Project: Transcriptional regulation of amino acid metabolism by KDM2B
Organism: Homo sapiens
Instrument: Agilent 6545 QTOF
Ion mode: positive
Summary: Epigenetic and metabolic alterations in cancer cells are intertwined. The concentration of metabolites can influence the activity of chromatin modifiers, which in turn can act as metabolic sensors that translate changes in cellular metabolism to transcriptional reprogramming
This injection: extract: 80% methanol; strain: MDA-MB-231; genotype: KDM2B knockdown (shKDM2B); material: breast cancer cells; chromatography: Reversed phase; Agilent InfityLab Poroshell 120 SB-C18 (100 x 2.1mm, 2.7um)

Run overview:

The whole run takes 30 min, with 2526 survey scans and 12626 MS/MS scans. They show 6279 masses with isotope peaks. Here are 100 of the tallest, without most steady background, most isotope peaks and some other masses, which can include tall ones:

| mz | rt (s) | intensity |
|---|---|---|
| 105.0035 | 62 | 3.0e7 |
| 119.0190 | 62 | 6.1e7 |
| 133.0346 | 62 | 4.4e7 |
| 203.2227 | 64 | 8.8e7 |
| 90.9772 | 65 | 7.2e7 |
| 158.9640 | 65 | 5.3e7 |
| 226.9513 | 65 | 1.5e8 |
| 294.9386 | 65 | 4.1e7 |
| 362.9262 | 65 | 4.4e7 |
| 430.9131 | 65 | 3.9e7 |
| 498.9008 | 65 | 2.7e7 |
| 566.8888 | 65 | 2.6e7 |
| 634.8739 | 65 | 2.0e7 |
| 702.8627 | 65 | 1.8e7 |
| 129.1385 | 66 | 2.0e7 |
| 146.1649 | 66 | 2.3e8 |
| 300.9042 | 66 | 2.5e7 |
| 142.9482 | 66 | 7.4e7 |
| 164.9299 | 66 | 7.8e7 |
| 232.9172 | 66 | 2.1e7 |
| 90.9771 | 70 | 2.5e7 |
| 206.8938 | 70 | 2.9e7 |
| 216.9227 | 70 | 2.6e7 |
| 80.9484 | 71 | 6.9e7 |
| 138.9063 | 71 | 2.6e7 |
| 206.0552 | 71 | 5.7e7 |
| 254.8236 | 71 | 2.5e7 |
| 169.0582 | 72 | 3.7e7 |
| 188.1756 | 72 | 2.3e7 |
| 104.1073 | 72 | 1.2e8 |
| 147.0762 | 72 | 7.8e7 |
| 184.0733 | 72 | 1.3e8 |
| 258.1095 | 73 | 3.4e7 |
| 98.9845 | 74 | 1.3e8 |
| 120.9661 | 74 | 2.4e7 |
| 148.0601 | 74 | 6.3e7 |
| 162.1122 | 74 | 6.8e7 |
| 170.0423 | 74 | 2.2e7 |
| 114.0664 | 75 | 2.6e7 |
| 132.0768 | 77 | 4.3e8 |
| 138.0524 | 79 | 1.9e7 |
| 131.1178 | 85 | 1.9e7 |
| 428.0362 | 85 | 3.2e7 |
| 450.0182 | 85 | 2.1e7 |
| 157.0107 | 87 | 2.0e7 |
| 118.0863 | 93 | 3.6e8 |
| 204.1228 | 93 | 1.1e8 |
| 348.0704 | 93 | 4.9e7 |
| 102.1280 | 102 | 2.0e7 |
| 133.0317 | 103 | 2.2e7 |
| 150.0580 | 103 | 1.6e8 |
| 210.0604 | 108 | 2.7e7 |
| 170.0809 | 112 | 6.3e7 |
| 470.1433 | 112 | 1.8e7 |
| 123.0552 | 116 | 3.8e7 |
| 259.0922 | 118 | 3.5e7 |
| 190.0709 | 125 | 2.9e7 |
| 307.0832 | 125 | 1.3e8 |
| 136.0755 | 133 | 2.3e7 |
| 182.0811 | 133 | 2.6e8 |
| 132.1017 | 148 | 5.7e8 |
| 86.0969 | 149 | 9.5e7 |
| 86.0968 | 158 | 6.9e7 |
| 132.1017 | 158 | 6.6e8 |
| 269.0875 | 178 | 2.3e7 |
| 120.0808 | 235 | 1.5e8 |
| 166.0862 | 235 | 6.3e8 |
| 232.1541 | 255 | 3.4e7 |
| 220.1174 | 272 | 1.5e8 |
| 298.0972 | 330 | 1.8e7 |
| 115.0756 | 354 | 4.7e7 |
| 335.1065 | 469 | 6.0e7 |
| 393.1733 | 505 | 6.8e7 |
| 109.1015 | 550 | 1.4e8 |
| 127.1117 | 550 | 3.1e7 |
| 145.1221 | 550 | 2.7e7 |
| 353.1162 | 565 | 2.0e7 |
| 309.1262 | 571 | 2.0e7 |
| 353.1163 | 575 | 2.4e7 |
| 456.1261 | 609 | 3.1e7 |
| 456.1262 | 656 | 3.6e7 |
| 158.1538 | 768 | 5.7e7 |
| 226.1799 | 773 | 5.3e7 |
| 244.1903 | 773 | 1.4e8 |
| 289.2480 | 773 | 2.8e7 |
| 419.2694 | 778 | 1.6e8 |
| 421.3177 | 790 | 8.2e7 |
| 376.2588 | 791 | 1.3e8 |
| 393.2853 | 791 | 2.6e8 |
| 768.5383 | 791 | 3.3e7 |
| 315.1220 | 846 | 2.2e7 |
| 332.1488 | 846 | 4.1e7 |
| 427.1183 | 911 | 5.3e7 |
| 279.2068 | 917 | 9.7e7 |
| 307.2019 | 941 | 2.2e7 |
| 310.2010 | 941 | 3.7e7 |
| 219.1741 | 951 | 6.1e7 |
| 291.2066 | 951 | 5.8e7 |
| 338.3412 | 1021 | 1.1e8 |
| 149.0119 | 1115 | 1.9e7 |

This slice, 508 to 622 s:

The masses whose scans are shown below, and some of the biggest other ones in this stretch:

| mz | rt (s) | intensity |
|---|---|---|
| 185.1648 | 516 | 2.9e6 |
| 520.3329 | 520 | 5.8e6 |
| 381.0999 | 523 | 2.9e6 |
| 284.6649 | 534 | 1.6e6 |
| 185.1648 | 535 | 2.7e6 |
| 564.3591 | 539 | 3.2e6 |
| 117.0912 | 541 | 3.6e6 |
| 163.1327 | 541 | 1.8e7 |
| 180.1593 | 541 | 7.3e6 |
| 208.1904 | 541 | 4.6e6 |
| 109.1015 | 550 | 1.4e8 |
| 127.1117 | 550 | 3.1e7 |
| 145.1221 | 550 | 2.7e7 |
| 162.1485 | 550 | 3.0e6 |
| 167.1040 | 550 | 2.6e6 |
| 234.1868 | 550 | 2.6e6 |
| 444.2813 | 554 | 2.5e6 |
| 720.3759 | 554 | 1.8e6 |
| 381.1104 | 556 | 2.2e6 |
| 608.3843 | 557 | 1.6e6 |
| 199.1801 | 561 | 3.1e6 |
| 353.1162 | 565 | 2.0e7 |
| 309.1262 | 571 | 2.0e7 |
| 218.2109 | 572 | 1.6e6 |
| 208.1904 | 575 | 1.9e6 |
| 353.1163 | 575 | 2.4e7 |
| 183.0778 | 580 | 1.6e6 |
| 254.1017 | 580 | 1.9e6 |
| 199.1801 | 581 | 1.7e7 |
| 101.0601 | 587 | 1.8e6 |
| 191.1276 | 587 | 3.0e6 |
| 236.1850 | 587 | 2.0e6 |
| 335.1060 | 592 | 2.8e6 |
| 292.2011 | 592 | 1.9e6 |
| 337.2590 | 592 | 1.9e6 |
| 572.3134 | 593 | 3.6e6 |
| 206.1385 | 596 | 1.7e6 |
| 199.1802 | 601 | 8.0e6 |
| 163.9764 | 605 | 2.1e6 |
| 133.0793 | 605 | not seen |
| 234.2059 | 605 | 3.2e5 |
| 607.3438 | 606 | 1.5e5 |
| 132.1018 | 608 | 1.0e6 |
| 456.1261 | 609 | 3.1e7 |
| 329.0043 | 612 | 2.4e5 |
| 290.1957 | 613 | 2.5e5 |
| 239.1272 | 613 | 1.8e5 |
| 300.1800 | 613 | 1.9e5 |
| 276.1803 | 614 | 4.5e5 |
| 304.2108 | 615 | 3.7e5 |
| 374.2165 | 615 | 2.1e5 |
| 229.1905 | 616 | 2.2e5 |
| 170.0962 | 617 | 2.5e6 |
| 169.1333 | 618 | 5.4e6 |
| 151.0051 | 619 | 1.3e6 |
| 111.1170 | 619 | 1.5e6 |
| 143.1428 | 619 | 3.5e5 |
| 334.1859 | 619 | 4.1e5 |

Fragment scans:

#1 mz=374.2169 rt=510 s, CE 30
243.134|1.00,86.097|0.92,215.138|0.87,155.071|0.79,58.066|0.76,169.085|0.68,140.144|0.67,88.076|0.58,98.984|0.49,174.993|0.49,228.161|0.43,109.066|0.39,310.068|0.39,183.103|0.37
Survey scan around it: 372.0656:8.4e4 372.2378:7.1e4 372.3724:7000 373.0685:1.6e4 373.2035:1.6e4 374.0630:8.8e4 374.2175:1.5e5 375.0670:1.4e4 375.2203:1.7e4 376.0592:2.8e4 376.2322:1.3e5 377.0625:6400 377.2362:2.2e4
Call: Best ion formula, uncertain: C18H32NO7+. A better scan would help confirm this.
Peak formulas, by exact mass:
  109.066 = C7H9O+
  155.071 = C8H11O3+
  183.103 = C10H15O3+ loss of C8H17NO4
  228.161 = C12H22NO3+ loss of C6H10O4

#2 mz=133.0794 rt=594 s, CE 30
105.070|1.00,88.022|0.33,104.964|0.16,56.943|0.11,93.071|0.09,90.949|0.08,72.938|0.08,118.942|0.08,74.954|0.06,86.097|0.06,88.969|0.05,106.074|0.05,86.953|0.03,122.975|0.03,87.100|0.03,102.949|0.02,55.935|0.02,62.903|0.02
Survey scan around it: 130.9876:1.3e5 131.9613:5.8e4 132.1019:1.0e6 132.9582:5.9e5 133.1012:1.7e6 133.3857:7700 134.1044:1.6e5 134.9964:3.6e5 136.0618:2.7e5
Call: Best ion formula, uncertain: C5H13N2S+. Some main peaks are unassigned, so the spectrum may be mixed.

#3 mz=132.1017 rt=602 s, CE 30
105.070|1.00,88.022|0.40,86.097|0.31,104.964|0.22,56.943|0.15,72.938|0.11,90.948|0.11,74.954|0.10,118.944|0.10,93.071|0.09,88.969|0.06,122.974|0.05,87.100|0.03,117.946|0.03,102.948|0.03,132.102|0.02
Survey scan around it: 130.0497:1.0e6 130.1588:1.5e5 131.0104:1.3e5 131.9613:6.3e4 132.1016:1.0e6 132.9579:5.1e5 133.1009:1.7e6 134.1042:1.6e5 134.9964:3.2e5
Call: Ion formula C6H14NO2+; adduct and structure open. Some main peaks are unassigned, so the spectrum may be mixed.

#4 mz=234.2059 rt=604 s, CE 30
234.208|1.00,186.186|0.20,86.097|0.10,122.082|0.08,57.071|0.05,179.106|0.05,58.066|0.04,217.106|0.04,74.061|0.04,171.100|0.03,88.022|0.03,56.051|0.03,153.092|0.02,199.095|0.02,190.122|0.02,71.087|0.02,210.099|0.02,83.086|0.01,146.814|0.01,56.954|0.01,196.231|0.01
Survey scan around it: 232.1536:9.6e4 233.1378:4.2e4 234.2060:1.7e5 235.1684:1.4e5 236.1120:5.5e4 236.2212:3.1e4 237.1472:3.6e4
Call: Ion formula C12H28NO3+; adduct and structure open.
Candidates for C12H28NO3 [M]+, with the chance of each:
  0.06 CCCCCCCC[N+](CO)(CO)CCO (in silico)
  0.05 CCCCCCCC[N+](O)(CCO)CCO (in silico)
  0.89 something else
Peak formulas, by exact mass:
  56.051 = C3H6N+
  57.071 = C4H9+ loss of C8H19NO3
  58.066 = C3H8N+ loss of C9H20O3
  71.087 = C5H11+ loss of C7H17NO3
  74.061 = C3H8NO+ loss of C9H20O2
  83.086 = C6H11+
  86.097 = C5H12N+ loss of C7H16O3
  122.082 = C4H12NO3+ loss of C8H16
  186.186 = C11H24NO+ loss of CH4O2
  234.208 = C12H28NO3+ precursor

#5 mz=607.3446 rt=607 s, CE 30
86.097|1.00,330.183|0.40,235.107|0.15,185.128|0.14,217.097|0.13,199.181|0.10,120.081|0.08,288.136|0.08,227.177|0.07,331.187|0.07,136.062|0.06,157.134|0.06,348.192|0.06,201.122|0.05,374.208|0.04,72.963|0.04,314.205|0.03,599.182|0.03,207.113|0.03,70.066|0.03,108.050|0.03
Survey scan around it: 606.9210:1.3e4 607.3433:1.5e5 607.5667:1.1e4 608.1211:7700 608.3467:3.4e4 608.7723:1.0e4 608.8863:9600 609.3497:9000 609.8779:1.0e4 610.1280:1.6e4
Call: Tentative formulas, best first: C29H47N6O8+ 0.08. Fragments with one fitting formula: 136.062 C5H6N5+, 120.081 C8H10N+, 86.097 C5H12N+. Possible markers: 86.097 (leucine or isoleucine immonium).

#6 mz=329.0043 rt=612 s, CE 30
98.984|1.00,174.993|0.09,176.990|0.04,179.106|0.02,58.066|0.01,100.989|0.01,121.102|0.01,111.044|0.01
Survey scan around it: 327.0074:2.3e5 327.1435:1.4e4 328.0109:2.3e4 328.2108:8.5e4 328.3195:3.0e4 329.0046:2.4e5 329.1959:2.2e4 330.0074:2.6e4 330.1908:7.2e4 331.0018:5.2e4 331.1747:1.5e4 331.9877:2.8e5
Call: Tentative formulas, best first: C6H11N4O8P2+ 0.34.

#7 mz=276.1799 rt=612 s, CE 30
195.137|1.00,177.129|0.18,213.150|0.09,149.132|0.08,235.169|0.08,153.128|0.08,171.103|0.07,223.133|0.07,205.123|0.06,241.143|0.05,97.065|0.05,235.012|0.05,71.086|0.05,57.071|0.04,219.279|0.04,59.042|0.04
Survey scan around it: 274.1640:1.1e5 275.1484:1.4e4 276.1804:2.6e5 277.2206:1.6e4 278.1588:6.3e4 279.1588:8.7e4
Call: Likely formula C13H22O5 ([M+NH4]+, ion C13H26NO5+).

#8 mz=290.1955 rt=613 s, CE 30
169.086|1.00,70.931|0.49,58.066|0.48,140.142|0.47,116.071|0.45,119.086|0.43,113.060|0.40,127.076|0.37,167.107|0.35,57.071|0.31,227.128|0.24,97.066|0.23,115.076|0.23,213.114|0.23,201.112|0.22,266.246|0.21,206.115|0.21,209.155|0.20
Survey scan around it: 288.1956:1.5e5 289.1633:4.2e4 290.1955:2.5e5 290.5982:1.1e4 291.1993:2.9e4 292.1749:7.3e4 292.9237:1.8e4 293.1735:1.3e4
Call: Best ion formula, uncertain: C14H28NO5+. A better scan would help confirm this.
Peak formulas, by exact mass:
  57.071 = C4H9+
  58.066 = C3H8N+
  113.060 = C6H9O2+ loss of C8H19NO3
  115.076 = C6H11O2+ loss of C8H17NO3
  116.071 = C5H10NO2+ loss of C9H18O3
  119.086 = C9H11+
  127.076 = C7H11O2+ loss of C7H17NO3
  209.155 = C13H21O2+
  227.128 = C12H19O4+

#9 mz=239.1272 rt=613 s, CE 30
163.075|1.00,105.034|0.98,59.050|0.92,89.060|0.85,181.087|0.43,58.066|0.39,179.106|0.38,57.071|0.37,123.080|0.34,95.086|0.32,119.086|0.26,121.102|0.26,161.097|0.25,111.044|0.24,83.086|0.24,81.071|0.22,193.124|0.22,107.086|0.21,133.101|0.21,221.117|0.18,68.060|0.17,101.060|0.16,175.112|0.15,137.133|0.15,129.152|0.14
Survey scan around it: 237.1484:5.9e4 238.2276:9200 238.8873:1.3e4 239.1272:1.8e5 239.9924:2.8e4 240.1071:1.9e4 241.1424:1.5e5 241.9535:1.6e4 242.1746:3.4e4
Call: Likely formula C13H18O4 ([M+H]+, ion C13H19O4+).
Peak formulas, by exact mass:
  57.071 = C4H9+ loss of C9H10O4
  59.050 = C3H7O+ loss of C10H12O3
  81.071 = C6H9+ loss of C7H10O4
  83.086 = C6H11+ loss of C7H8O4
  89.060 = C4H9O2+ loss of C9H10O2
  95.086 = C7H11+ loss of C6H8O4
  101.060 = C5H9O2+ loss of C8H10O2
  105.034 = C7H5O+ loss of C6H14O3
  107.086 = C8H11+ loss of C5H8O4
  111.044 = C6H7O2+ loss of C7H12O2
  119.086 = C9H11+ loss of C4H8O4
  121.102 = C9H13+ loss of C4H6O4
  123.080 = C8H11O+ loss of C5H8O3
  133.101 = C10H13+ loss of C3H6O4
  137.133 = C10H17+ loss of C3H2O4
  161.097 = C11H13O+ loss of C2H6O3
  163.075 = C10H11O2+ loss of C3H8O2
  175.112 = C12H15O+ loss of CH2O2 + H2O
  181.087 = C10H13O3+ loss of C3H6O
  193.124 = C12H17O2+ loss of CH2O2
  221.117 = C13H17O3+ loss of H2O

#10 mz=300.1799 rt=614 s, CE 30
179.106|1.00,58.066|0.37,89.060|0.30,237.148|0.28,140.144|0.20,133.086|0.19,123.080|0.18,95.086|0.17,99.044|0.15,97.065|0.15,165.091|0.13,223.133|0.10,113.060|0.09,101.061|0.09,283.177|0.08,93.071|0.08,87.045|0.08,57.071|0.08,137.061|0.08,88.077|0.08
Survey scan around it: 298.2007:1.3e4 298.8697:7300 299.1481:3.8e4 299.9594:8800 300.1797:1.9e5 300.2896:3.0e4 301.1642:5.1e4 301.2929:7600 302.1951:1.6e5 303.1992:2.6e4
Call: Best ion formula, uncertain: C15H26NO5+.
Peak formulas, by exact mass:
  57.071 = C4H9+
  87.045 = C4H7O2+
  89.060 = C4H9O2+
  93.071 = C7H9+
  95.086 = C7H11+
  97.065 = C6H9O+
  99.044 = C5H7O2+
  113.060 = C6H9O2+ loss of C9H17NO3
  123.080 = C8H11O+ loss of C7H15NO4
  133.086 = C6H13O3+ loss of C9H13NO2
  165.091 = C10H13O2+ loss of C5H13NO3
  223.133 = C13H19O3+ loss of C2H7NO2

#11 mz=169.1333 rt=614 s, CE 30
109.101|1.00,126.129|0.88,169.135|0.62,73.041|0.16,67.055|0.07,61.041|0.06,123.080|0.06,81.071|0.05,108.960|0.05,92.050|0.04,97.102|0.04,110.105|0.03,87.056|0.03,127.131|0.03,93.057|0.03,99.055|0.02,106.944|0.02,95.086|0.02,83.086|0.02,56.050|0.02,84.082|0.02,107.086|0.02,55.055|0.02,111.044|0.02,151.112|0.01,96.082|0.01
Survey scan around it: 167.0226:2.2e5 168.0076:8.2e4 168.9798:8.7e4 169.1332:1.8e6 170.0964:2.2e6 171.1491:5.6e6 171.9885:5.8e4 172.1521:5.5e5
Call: Likely formula C9H16N2O ([M+H]+, ion C9H17N2O+).
Peak formulas, by exact mass:
  67.055 = C5H7+ loss of C4H10N2O
  73.041 = C2H5N2O+ loss of C7H12
  81.071 = C6H9+ loss of C3H8N2O
  109.101 = C8H13+ loss of CH4N2O
  123.080 = C8H11O+ loss of CH6N2
  126.129 = C8H16N+ loss of HNCO
  169.135 = C9H17N2O+ precursor

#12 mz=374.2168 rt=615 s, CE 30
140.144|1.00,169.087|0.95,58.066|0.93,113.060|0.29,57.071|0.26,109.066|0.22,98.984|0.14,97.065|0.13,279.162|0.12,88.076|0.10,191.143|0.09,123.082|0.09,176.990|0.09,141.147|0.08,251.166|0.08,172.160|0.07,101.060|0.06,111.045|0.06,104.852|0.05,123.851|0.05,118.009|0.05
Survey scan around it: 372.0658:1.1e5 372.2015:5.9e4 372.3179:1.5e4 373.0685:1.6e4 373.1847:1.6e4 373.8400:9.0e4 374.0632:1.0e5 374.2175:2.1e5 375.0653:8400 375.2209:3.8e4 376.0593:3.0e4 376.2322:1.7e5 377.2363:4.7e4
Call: Ion formula C18H32NO7+; adduct and structure open.
Peak formulas, by exact mass:
  57.071 = C4H9+
  97.065 = C6H9O+
  101.060 = C5H9O2+
  109.066 = C7H9O+
  111.045 = C6H7O2+
  113.060 = C6H9O2+
  123.082 = C8H11O+
  169.087 = C9H13O3+
  191.143 = C13H19O+ loss of C5H13NO6
  251.166 = C15H23O3+ loss of C3H9NO4

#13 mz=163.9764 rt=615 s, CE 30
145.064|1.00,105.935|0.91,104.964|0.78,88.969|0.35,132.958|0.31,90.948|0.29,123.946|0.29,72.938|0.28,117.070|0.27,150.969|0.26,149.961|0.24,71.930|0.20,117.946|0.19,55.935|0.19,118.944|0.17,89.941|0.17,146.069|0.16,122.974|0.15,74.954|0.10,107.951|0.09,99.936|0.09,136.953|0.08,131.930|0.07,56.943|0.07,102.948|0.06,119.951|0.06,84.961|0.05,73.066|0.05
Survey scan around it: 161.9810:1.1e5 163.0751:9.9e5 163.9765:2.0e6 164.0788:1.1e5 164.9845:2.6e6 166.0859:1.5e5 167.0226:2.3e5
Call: Likely inorganic or metal-containing ion.

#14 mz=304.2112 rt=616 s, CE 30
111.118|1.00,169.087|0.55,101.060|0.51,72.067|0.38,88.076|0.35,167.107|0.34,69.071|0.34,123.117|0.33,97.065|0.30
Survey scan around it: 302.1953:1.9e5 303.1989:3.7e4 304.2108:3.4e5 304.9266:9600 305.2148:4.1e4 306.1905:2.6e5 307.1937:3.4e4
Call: Best ion formula, uncertain: C15H30NO5+.
Peak formulas, by exact mass:
  69.071 = C5H9+
  88.076 = C4H10NO+
  97.065 = C6H9O+
  101.060 = C5H9O2+
  111.118 = C8H15+ loss of C7H15NO5
  123.117 = C9H15+ loss of C6H15NO5
  167.107 = C10H15O2+

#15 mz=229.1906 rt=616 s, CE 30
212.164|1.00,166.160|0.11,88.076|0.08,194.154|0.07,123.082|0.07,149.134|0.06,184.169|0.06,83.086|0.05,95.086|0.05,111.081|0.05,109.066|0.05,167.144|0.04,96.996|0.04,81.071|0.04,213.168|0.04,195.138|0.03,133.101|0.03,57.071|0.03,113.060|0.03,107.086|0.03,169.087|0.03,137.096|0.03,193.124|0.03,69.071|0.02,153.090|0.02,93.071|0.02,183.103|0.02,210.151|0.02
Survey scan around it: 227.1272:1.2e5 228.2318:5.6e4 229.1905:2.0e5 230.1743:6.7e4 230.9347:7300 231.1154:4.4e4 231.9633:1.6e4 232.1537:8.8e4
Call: Likely formula C12H21NO2 ([M+NH4]+, ion C12H25N2O2+).

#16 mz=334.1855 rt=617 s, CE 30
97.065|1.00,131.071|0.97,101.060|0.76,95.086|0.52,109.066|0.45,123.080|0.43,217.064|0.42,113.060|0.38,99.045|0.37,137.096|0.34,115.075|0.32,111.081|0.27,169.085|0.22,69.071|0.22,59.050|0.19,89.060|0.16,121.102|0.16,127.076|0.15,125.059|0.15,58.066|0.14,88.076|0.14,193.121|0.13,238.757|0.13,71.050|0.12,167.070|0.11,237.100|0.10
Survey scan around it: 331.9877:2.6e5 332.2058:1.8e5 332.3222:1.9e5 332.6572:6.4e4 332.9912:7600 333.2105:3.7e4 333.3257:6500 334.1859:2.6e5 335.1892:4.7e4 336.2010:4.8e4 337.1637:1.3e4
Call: Likely formula C15H24O7 ([M+NH4]+, ion C15H28NO7+).
Candidates for C15H24O7 [M+NH4]+, with the chance of each:
  0.11 CC1(C)OCC(C2OC(C)(C)OC2C2OC(C)(C)OC2=O)O1
  0.89 something else
Peak formulas, by exact mass:
  59.050 = C3H7O+
  69.071 = C5H9+
  71.050 = C4H7O+
  89.060 = C4H9O2+
  95.086 = C7H11+
  97.065 = C6H9O+
  99.045 = C5H7O2+
  101.060 = C5H9O2+
  109.066 = C7H9O+
  111.081 = C7H11O+
  113.060 = C6H9O2+
  115.075 = C6H11O2+
  121.102 = C9H13+
  123.080 = C8H11O+
  125.059 = C7H9O2+
  127.076 = C7H11O2+
  131.071 = C6H11O3+
  137.096 = C9H13O+ loss of C6H15NO6
  237.100 = C12H15NO4+•

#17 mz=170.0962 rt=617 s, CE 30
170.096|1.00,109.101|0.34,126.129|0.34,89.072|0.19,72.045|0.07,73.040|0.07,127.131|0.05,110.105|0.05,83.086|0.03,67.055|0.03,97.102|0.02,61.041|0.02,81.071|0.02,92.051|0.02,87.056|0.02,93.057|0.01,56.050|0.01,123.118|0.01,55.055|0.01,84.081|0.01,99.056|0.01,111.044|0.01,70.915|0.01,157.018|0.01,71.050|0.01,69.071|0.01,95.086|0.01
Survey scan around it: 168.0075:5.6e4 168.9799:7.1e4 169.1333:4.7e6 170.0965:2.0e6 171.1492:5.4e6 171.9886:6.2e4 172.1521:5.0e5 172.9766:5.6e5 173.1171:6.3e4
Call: Best ion formula, uncertain: C12H12N+.

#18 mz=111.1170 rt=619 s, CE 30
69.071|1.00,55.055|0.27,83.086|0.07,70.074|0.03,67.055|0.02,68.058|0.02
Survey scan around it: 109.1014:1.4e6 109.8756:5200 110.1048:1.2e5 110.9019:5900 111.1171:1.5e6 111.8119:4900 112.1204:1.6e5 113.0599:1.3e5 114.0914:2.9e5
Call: Ion formula C8H15+; adduct and structure open.
Peak formulas, by exact mass:
  55.055 = C4H7+ loss of C4H8
  69.071 = C5H9+ loss of C3H6
  83.086 = C6H11+ loss of C2H4

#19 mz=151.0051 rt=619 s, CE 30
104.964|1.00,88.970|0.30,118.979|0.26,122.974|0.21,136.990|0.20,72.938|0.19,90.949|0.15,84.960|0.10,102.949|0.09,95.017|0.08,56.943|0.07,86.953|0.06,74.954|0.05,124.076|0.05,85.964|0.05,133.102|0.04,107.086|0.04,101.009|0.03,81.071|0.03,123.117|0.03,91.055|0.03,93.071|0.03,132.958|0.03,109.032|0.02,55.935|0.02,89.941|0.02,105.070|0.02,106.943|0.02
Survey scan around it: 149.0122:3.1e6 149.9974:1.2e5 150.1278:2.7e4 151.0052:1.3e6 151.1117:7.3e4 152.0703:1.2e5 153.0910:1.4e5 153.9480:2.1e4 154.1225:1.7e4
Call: Likely inorganic or metal-containing ion.

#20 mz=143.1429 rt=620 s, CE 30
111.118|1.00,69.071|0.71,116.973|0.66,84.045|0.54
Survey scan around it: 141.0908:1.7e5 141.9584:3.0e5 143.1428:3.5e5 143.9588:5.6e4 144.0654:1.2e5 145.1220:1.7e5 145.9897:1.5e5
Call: Likely formula C9H18O ([M+H]+, ion C9H19O+).
Candidates for C9H18O [M+H]+, with the chance of each:
  0.34 3,3,5-Trimethylcyclohexanol, CC1CC(O)CC(C)(C)C1
  0.05 1-methoxy-1,3-dimethylcyclohexane, COC1(C)CCCC(C)C1
  0.04 2-methoxy-1,1-dimethylcyclohexane, COC1CCCCC1(C)C
  0.57 something else
Peak formulas, by exact mass:
  69.071 = C5H9+ loss of C4H10O
  111.118 = C8H15+ loss of CH4O

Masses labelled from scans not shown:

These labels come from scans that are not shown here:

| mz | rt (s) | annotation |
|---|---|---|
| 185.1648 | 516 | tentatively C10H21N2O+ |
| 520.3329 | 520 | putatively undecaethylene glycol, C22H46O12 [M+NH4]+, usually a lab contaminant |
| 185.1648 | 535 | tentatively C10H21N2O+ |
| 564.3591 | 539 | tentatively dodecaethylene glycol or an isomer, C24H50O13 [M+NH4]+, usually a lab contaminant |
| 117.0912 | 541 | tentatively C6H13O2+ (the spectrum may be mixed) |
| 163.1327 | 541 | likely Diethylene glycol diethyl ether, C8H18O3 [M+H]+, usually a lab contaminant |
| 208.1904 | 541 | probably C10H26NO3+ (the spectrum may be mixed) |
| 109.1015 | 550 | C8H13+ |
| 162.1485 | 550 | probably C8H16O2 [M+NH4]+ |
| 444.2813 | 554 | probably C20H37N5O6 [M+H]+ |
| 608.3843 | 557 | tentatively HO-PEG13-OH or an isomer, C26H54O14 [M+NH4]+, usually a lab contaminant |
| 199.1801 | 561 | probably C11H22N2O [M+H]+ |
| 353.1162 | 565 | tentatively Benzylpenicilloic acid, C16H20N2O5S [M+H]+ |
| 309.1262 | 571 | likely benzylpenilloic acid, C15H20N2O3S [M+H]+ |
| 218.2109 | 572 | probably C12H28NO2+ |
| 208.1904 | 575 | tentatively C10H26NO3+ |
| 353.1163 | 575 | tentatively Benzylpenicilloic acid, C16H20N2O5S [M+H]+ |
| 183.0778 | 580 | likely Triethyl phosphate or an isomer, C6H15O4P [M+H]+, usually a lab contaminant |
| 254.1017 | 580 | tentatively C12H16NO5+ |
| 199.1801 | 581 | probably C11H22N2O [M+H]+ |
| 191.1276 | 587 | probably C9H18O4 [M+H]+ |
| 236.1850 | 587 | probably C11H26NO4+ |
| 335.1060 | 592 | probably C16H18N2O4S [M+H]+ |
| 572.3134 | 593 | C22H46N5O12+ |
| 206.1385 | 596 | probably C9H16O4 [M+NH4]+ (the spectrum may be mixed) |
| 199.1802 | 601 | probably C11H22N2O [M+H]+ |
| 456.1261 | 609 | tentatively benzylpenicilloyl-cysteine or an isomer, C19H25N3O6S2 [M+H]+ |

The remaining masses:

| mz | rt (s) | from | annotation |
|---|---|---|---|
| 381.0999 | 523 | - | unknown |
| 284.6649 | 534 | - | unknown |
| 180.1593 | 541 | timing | probably [M+NH4]+ of the molecule that gives 163.1327 (likely Diethylene glycol diethyl ether), usually a lab contaminant |
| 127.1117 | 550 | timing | probably [M+H-H2O]+ of the molecule that gives 162.1485 (C8H16O2) |
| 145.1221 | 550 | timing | probably [M+H]+ of the molecule that gives 162.1485 (C8H16O2) |
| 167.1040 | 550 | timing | probably [M+Na]+ of the molecule that gives 162.1485 (C8H16O2) |
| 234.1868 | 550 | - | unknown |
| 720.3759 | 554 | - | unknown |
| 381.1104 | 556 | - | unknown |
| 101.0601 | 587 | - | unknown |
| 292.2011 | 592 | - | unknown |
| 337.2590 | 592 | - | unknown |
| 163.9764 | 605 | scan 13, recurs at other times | probably an inorganic or metal-containing ion (perhaps background, or a peak's tail) |
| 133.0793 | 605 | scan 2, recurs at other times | tentatively C5H13N2S+ (the spectrum may be mixed) (not in the survey scan, so doubtful) (perhaps background, or a peak's tail) |
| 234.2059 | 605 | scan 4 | C12H28NO3+ |
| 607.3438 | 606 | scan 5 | unknown |
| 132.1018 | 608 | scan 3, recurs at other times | probably C6H14NO2+ (the spectrum may be mixed) (perhaps background, or a peak's tail) |
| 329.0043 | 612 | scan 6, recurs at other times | unknown (perhaps background, or a peak's tail) |
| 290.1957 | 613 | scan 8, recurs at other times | tentatively C14H28NO5+ (perhaps background, or a peak's tail) |
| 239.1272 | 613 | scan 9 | probably C13H18O4 [M+H]+ |
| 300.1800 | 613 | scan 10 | tentatively C15H26NO5+ |
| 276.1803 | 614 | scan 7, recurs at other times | probably C13H22O5 [M+NH4]+ (perhaps background, or a peak's tail) |
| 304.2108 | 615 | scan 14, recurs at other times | tentatively C15H30NO5+ (perhaps background, or a peak's tail) |
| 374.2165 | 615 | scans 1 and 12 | tentatively C18H32NO7+ |
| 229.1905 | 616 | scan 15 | probably C12H21NO2 [M+NH4]+ |
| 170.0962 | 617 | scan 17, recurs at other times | tentatively C12H12N+ (perhaps background, or a peak's tail) |
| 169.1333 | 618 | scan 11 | probably C9H16N2O [M+H]+ |
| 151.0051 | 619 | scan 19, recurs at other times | probably an inorganic or metal-containing ion (perhaps background, or a peak's tail) |
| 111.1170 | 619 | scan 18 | C8H15+ |
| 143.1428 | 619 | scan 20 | probably C9H18O [M+H]+ |
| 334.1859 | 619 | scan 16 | probably C15H24O7 [M+NH4]+ |

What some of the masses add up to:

- At 541 s, 2 masses probably come from one molecule, likely Diethylene glycol diethyl ether (C8H18O3), usually a lab contaminant: 163.1327 [M+H]+ and 180.1593 [M+NH4]+.
- At 550 s, 4 masses probably come from one molecule, C8H16O2: 162.1485 [M+NH4]+, 145.1221 [M+H]+, 167.1040 [M+Na]+ and 127.1117 [M+H-H2O]+.